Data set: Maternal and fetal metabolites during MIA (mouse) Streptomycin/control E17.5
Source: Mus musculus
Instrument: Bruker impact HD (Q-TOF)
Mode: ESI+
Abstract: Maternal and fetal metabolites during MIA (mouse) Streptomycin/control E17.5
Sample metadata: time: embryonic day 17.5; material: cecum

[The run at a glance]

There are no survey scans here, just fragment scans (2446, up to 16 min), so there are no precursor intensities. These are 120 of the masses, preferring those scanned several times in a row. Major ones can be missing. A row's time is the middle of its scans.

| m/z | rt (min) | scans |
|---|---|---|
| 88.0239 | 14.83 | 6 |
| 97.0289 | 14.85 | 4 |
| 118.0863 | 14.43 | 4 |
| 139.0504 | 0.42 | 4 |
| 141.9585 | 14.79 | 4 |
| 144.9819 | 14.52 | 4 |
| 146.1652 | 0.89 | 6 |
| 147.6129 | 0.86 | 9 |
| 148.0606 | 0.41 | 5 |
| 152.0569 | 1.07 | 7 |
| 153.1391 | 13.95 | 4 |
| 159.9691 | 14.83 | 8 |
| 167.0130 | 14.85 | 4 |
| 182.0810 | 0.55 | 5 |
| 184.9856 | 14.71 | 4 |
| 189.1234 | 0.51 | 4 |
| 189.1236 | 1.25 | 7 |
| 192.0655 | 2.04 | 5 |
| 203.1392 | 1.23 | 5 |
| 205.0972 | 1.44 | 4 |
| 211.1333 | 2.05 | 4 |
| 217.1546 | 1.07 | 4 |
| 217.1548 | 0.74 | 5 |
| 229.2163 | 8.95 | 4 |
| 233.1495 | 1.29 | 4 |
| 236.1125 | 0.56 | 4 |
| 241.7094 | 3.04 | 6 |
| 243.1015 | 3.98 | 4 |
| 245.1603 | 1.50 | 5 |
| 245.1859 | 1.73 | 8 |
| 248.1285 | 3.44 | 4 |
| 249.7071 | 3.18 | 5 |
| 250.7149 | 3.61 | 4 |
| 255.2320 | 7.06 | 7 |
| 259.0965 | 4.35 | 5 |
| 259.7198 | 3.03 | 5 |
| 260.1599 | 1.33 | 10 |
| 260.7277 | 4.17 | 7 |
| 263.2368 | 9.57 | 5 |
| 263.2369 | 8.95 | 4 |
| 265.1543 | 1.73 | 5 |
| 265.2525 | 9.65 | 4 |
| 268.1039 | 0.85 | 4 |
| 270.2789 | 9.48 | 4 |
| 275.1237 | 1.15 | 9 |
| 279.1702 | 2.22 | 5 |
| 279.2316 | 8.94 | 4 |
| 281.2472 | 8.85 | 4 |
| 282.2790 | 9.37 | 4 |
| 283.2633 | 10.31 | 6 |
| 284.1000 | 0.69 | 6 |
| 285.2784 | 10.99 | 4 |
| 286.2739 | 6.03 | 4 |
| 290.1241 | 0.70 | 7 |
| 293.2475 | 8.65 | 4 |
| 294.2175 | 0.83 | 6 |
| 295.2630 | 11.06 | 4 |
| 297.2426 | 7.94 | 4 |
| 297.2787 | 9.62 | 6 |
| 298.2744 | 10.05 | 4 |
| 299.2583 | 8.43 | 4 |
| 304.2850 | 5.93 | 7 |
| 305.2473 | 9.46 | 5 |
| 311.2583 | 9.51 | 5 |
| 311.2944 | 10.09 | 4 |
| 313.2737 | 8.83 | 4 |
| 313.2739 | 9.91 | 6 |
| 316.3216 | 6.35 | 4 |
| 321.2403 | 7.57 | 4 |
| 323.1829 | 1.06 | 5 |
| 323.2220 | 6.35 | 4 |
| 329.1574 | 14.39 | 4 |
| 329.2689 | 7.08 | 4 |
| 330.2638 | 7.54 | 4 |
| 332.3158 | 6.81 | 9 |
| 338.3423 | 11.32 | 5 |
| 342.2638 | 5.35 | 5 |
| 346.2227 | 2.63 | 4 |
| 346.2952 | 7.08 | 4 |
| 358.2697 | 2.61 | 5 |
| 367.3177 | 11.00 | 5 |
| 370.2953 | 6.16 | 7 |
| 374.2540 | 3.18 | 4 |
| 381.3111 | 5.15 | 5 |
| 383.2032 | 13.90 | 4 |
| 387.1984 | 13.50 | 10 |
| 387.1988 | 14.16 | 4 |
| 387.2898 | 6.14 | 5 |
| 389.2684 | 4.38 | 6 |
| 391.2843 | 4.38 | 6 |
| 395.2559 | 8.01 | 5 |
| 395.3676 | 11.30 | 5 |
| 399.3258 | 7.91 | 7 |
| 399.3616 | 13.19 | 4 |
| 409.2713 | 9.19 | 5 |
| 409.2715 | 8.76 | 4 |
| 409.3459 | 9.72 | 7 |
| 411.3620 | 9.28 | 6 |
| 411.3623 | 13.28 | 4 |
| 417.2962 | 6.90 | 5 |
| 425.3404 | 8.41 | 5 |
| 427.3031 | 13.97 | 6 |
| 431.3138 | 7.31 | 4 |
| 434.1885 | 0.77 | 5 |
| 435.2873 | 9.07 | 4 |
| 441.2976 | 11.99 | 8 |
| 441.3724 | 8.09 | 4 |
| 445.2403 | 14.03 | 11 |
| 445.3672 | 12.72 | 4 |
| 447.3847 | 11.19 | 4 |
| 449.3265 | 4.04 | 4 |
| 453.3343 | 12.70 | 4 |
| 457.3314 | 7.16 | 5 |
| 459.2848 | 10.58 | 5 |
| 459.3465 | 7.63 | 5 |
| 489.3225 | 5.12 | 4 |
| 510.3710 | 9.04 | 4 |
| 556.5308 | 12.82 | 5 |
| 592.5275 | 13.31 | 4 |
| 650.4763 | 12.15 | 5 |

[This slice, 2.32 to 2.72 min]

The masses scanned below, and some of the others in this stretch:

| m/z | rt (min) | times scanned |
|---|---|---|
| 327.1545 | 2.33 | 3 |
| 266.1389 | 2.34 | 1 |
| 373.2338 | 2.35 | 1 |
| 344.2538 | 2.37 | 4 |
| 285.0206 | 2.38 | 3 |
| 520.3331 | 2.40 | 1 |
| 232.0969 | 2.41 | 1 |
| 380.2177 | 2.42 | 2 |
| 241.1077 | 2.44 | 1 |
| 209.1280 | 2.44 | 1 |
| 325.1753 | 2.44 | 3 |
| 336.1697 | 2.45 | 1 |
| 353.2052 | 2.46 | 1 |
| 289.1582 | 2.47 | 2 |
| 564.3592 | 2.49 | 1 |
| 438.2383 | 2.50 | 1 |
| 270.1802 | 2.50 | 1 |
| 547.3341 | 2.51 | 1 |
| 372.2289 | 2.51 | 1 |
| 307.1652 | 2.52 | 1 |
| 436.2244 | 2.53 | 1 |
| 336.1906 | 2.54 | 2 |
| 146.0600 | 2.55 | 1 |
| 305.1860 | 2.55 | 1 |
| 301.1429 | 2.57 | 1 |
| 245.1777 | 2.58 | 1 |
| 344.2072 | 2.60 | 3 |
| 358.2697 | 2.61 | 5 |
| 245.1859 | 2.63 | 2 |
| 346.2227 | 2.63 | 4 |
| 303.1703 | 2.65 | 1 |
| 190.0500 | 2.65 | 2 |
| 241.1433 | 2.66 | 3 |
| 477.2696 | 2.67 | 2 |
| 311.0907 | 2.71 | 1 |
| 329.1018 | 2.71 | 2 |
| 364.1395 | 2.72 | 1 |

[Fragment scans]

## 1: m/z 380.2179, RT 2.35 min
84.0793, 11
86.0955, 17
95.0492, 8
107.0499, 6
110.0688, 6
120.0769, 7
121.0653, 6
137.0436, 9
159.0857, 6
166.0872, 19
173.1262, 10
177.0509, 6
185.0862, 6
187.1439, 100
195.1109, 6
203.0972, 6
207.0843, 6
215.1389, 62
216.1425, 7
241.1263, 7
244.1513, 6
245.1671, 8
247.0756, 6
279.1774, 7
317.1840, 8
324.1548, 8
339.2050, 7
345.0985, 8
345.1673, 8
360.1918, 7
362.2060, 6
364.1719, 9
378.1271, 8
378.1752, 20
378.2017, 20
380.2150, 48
Likely formula C19H29N3O5 ([M+H]+, ion C19H30N3O5+). Confidence 0.75.
Possible structures for C19H29N3O5 [M+H]+ (probability):
- Thr-Ile-Phe, CCC(C)C(NC(=O)C(N)C(C)O)C(=O)NC(Cc1ccccc1)C(=O)O (19%)
- Thr-Leu-Phe, CC(C)CC(NC(=O)C(N)C(C)O)C(=O)NC(Cc1ccccc1)C(=O)O (12%)
- Ile-Thr-Phe, CCC(C)C(N)C(=O)NC(C(=O)NC(Cc1ccccc1)C(=O)O)C(C)O (5%)
- not listed (64%)
Annotated peaks:
- 380.2150 C19H30N3O5+ (precursor)
- 324.1548 C15H22N3O5+
- 215.1389 C10H19N2O3+
- 187.1439 C9H19N2O2+
- 177.0509 C5H9N2O5+
- 166.0872 C9H12NO2+
- 121.0653 C8H9O+
- 120.0769 C3H10N3O2+
- 107.0499 C7H7O+
- 95.0492 C6H7O+
- 86.0955 C5H12N+

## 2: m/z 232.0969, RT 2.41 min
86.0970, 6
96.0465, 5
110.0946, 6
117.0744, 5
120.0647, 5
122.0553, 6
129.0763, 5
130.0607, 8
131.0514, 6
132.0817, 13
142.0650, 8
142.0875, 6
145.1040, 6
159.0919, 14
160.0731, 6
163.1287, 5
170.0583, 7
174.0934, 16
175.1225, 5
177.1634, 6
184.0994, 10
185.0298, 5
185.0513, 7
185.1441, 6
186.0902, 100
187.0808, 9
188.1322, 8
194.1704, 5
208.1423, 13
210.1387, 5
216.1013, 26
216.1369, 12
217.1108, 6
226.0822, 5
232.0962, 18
Ion formula probably C13H14NO3+. This spectrum alone may not be enough to confirm it.

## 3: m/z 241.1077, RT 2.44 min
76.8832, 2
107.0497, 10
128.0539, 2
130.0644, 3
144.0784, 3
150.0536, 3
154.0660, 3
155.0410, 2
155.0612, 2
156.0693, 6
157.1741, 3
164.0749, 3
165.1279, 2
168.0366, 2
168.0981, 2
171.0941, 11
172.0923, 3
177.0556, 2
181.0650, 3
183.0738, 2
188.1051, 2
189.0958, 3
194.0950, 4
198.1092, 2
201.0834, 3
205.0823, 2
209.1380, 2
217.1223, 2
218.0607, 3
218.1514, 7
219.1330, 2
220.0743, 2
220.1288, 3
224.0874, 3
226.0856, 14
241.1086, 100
[M+H]+ of C13H12N4O; best candidate, uncertain: CN1C(=N)N=C(Cc2c[nH]c3ccccc23)C1=O.

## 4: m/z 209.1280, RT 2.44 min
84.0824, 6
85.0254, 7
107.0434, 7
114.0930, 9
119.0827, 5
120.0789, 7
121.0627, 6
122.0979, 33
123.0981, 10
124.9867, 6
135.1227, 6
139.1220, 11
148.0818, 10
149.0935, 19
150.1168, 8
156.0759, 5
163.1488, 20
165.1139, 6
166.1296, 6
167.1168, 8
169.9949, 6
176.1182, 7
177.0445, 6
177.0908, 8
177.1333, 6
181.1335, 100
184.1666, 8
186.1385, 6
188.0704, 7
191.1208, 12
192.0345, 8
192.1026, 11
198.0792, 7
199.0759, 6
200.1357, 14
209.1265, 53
Mass differences fit NH3 to 192.1026, CO to 181.1335. Low-mass fragments fit 165.1139 C8H13N4+.

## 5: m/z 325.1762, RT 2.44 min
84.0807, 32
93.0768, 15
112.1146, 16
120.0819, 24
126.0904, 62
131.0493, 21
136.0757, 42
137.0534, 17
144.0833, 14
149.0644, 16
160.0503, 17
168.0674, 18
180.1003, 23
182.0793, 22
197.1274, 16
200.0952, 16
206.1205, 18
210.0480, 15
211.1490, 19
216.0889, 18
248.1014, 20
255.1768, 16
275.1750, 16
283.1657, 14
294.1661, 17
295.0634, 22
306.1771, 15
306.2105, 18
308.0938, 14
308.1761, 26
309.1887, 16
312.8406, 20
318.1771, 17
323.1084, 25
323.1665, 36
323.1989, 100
Mass differences fit C2H2O to 283.1657. Low-mass fragments fit 136.0757 C8H10NO+, 84.0807 C5H10N+.

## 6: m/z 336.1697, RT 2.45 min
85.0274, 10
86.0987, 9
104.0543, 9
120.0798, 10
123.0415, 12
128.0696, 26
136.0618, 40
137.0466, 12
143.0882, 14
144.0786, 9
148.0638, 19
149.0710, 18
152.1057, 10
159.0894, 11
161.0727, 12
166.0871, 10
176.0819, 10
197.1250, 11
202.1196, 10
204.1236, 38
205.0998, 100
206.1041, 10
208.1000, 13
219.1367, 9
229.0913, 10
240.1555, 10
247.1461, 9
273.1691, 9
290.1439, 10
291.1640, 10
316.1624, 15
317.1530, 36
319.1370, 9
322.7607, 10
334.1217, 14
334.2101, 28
Ranked ion formulas (unconfirmed): C12H26N5O4S+, score 0.14. Low-mass fragments fit 136.0618 C5H6N5+.

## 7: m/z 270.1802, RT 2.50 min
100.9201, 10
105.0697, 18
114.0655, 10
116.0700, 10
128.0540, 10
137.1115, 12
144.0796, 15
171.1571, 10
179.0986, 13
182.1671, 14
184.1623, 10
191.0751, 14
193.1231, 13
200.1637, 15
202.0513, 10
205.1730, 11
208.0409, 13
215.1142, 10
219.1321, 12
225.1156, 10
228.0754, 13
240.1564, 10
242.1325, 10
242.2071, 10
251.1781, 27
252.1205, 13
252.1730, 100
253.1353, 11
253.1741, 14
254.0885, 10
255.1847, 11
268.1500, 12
Low-mass fragments fit 116.0700 C5H10NO2+, 105.0697 C8H9+.

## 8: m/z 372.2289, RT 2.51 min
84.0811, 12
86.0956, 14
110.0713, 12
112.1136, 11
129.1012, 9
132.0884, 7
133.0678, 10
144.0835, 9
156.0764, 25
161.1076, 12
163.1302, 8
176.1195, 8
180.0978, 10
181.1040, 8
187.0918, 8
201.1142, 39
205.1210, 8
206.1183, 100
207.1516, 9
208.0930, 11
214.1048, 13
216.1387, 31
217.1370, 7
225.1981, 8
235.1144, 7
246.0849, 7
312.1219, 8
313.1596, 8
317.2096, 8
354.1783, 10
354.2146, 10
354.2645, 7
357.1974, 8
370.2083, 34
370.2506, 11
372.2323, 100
Low-mass fragments fit 161.1076 C10H13N2+, 156.0764 C6H10N3O2+, 110.0713 C5H8N3+, 84.0811 C5H10N+.

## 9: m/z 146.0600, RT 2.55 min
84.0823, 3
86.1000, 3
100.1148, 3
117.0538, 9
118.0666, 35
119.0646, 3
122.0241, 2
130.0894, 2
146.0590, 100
Ion formula C9H8NO+; adduct and structure open. A better scan would help confirm this.

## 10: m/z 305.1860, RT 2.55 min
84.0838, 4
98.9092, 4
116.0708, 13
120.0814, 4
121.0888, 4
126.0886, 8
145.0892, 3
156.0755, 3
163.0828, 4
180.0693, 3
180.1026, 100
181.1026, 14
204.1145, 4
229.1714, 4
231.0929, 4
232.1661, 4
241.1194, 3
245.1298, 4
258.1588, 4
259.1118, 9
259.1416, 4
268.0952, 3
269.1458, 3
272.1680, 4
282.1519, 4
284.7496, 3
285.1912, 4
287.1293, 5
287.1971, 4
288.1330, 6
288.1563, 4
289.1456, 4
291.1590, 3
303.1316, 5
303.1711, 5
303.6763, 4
Likely formula C17H24N2O3 ([M+H]+, ion C17H25N2O3+). Confidence 0.89.
Annotated peaks:
- 180.1026 C10H14NO2+
- 120.0814 C8H10N+
- 116.0708 C5H10NO2+

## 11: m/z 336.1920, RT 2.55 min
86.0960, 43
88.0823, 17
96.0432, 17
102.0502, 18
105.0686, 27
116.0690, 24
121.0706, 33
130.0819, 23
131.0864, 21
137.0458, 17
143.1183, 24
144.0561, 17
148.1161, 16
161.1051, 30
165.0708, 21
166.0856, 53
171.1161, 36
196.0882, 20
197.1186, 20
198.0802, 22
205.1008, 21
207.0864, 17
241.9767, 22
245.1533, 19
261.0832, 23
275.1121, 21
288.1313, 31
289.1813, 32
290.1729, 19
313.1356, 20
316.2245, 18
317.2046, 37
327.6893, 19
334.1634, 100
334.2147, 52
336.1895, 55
Low-mass fragments fit 144.0561 C8H6N3+, 143.1183 C7H15N2O+, 86.0960 C5H12N+.

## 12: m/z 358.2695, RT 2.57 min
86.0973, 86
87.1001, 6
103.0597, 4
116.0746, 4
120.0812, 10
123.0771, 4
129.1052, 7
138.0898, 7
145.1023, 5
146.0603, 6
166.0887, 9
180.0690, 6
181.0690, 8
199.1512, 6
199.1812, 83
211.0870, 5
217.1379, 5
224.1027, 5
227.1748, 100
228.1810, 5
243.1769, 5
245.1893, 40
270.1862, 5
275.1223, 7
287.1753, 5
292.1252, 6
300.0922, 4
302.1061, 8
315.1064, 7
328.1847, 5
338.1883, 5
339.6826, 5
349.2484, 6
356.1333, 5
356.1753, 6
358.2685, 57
Likely formula C18H35N3O4 ([M+H]+, ion C18H36N3O4+). A better scan would help confirm this. Confidence 0.92.
Possible structures for C18H35N3O4 [M+H]+ (probability):
- Leu-leu-leu, CC(C)CC(N)C(=O)NC(CC(C)C)C(=O)NC(CC(C)C)C(=O)O (13%)
- Ile-Ile-Ile, CCC(C)C(N)C(=O)NC(C(=O)NC(C(=O)O)C(C)CC)C(C)CC (3%)
- not listed (84%)
Annotated peaks:
- 358.2685 C18H36N3O4+ (precursor)
- 245.1893 C17H25O+
- 227.1748 C12H23N2O2+
- 199.1812 C11H23N2O+
- 146.0603 C9H8NO+
- 123.0771 C3H11N2O3+
- 120.0812 C8H10N+
- 86.0973 C5H12N+

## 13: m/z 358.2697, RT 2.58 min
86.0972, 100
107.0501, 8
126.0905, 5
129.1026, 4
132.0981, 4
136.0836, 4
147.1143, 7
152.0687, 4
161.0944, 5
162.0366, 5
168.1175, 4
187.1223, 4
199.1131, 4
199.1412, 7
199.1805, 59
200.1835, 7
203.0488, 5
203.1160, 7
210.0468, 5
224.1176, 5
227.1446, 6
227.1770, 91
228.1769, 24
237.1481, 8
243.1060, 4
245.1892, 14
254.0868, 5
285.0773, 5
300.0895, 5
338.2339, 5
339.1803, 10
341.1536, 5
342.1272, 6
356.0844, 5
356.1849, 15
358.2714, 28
Likely formula C18H35N3O4 ([M+H]+, ion C18H36N3O4+). A better scan would help confirm this. Confidence 0.92.
Possible structures for C18H35N3O4 [M+H]+ (probability):
- Leu-leu-leu, CC(C)CC(N)C(=O)NC(CC(C)C)C(=O)NC(CC(C)C)C(=O)O (13%)
- Ile-Ile-Ile, CCC(C)C(N)C(=O)NC(C(=O)NC(C(=O)O)C(C)CC)C(C)CC (3%)
- not listed (84%)
Annotated peaks:
- 358.2714 C18H36N3O4+ (precursor)
- 245.1892 C17H25O+
- 199.1805 C11H23N2O+
- 187.1223 C12H15N2+
- 129.1026 C6H13N2O+
- 126.0905 C7H12NO+
- 107.0501 C7H7O+
- 86.0972 C5H12N+

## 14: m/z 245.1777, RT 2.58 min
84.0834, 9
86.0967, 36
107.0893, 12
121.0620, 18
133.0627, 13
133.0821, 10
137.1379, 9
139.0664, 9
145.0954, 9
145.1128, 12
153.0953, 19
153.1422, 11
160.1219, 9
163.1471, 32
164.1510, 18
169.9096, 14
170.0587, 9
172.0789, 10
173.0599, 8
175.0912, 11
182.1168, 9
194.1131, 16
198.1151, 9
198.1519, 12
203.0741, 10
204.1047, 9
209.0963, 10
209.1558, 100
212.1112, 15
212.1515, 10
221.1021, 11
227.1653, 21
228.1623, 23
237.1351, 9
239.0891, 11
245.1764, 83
Mass differences fit 2 H2O to 209.1558. Low-mass fragments fit 86.0967 C5H12N+.

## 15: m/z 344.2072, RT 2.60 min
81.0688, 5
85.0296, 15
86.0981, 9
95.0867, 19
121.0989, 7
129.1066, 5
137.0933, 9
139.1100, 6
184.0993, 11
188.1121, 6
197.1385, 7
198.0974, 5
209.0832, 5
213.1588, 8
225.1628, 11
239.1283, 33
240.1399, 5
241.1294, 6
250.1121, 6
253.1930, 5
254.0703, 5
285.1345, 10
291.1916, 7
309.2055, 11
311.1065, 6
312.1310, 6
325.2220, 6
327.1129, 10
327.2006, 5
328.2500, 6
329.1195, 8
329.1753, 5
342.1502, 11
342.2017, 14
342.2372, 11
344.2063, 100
Ion formula probably C17H30NO6+. This spectrum alone may not be enough to confirm it.

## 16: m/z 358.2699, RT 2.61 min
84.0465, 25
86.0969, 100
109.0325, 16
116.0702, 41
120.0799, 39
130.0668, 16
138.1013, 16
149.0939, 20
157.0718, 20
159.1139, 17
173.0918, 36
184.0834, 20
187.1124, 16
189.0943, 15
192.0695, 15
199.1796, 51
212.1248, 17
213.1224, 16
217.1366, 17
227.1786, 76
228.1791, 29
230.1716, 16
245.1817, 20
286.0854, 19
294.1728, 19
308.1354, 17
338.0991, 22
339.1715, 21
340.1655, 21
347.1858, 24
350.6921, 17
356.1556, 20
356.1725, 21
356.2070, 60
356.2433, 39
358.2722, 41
Ion formula probably C18H36N3O4+.

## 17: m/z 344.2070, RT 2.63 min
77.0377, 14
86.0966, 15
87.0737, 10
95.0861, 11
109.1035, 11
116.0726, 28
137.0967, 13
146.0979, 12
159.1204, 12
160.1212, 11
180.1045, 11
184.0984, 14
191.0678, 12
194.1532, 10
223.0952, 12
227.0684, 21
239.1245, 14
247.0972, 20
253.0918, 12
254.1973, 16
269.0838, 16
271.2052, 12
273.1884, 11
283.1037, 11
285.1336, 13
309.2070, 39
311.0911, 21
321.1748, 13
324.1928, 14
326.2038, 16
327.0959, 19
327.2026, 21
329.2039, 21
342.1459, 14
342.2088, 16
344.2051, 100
Mass differences fit C3H9N to 285.1336. Low-mass fragments fit 137.0967 C9H13O+, 95.0861 C7H11+, 86.0966 C5H12N+.

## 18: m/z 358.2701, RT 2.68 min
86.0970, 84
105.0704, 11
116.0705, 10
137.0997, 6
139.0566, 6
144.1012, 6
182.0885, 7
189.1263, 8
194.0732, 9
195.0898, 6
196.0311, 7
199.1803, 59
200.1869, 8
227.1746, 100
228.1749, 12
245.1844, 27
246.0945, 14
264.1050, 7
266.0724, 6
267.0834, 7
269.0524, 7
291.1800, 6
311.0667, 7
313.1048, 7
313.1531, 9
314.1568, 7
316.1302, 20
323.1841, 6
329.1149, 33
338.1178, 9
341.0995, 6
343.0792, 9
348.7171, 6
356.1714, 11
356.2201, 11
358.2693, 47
Ion formula C18H36N3O4+; adduct and structure open. Confidence 0.91.
Possible structures for C18H35N3O4 [M+H]+ (probability):
- Ile-Ile-Ile, CCC(C)C(N)C(=O)NC(C(=O)NC(C(=O)O)C(C)CC)C(C)CC (14%)
- Leu-leu-leu, CC(C)CC(N)C(=O)NC(CC(C)C)C(=O)NC(CC(C)C)C(=O)O (11%)
- Leu-Ile-Ile, CCC(C)C(NC(=O)C(NC(=O)C(N)CC(C)C)C(C)CC)C(=O)O (7%)
- Leu-Leu-Ile, CCC(C)C(NC(=O)C(CC(C)C)NC(=O)C(N)CC(C)C)C(=O)O (6%)
- Ile-Ile-Leu, CCC(C)C(N)C(=O)NC(C(=O)NC(CC(C)C)C(=O)O)C(C)CC (6%)
- not listed (56%)
Annotated peaks:
- 358.2693 C18H36N3O4+ (precursor)
- 228.1749 C16H22N+
- 227.1746 C12H23N2O2+
- 199.1803 C11H23N2O+
- 144.1012 C7H14NO2+
- 116.0705 C5H10NO2+
- 105.0704 C8H9+
- 86.0970 C5H12N+

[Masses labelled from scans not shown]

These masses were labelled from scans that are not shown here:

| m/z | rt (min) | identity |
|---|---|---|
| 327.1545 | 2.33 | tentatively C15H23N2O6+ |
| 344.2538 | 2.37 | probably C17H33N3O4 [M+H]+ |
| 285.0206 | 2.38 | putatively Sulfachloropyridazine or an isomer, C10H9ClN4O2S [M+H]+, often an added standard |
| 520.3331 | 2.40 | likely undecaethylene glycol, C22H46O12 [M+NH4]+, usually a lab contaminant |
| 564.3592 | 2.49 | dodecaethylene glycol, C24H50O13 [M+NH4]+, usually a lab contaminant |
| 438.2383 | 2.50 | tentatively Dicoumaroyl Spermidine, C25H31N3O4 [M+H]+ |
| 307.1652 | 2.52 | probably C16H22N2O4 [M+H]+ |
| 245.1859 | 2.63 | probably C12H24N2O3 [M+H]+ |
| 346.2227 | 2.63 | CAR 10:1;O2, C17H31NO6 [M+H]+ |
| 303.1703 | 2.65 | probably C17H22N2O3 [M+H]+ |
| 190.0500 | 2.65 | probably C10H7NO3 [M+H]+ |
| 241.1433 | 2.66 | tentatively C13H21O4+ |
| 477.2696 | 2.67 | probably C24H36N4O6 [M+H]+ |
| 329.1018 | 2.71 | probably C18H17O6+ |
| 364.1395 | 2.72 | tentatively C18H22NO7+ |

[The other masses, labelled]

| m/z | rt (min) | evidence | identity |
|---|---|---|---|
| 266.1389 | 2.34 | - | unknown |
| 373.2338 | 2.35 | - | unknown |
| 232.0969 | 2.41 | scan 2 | tentatively C13H14NO3+ |
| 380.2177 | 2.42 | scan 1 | probably C19H29N3O5 [M+H]+ |
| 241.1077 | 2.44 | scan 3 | tentatively CN1C(=N)N=C(Cc2c[nH]c3ccccc23)C1=O, C13H12N4O [M+H]+ |
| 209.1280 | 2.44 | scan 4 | unknown |
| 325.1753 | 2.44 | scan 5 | unknown |
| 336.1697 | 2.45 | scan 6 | unknown |
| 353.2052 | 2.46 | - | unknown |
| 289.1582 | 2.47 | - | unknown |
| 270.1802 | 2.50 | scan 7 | unknown |
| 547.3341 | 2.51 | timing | probably [M+H]+ of the molecule that gives 564.3592 (dodecaethylene glycol), usually a lab contaminant |
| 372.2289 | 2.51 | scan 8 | unknown |
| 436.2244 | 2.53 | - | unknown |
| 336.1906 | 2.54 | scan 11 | unknown |
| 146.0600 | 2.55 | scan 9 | probably C9H8NO+ |
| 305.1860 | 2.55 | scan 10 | probably C17H24N2O3 [M+H]+ |
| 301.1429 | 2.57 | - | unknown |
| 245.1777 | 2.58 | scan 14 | unknown |
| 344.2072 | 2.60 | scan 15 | tentatively C17H30NO6+ |
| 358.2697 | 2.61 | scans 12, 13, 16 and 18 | probably C18H35N3O4 [M+H]+ |
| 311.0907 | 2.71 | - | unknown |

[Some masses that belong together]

- At 2.49 min, 2 masses probably come from one molecule, dodecaethylene glycol (C24H50O13), usually a lab contaminant: 564.3592 [M+NH4]+ and 547.3341 [M+H]+.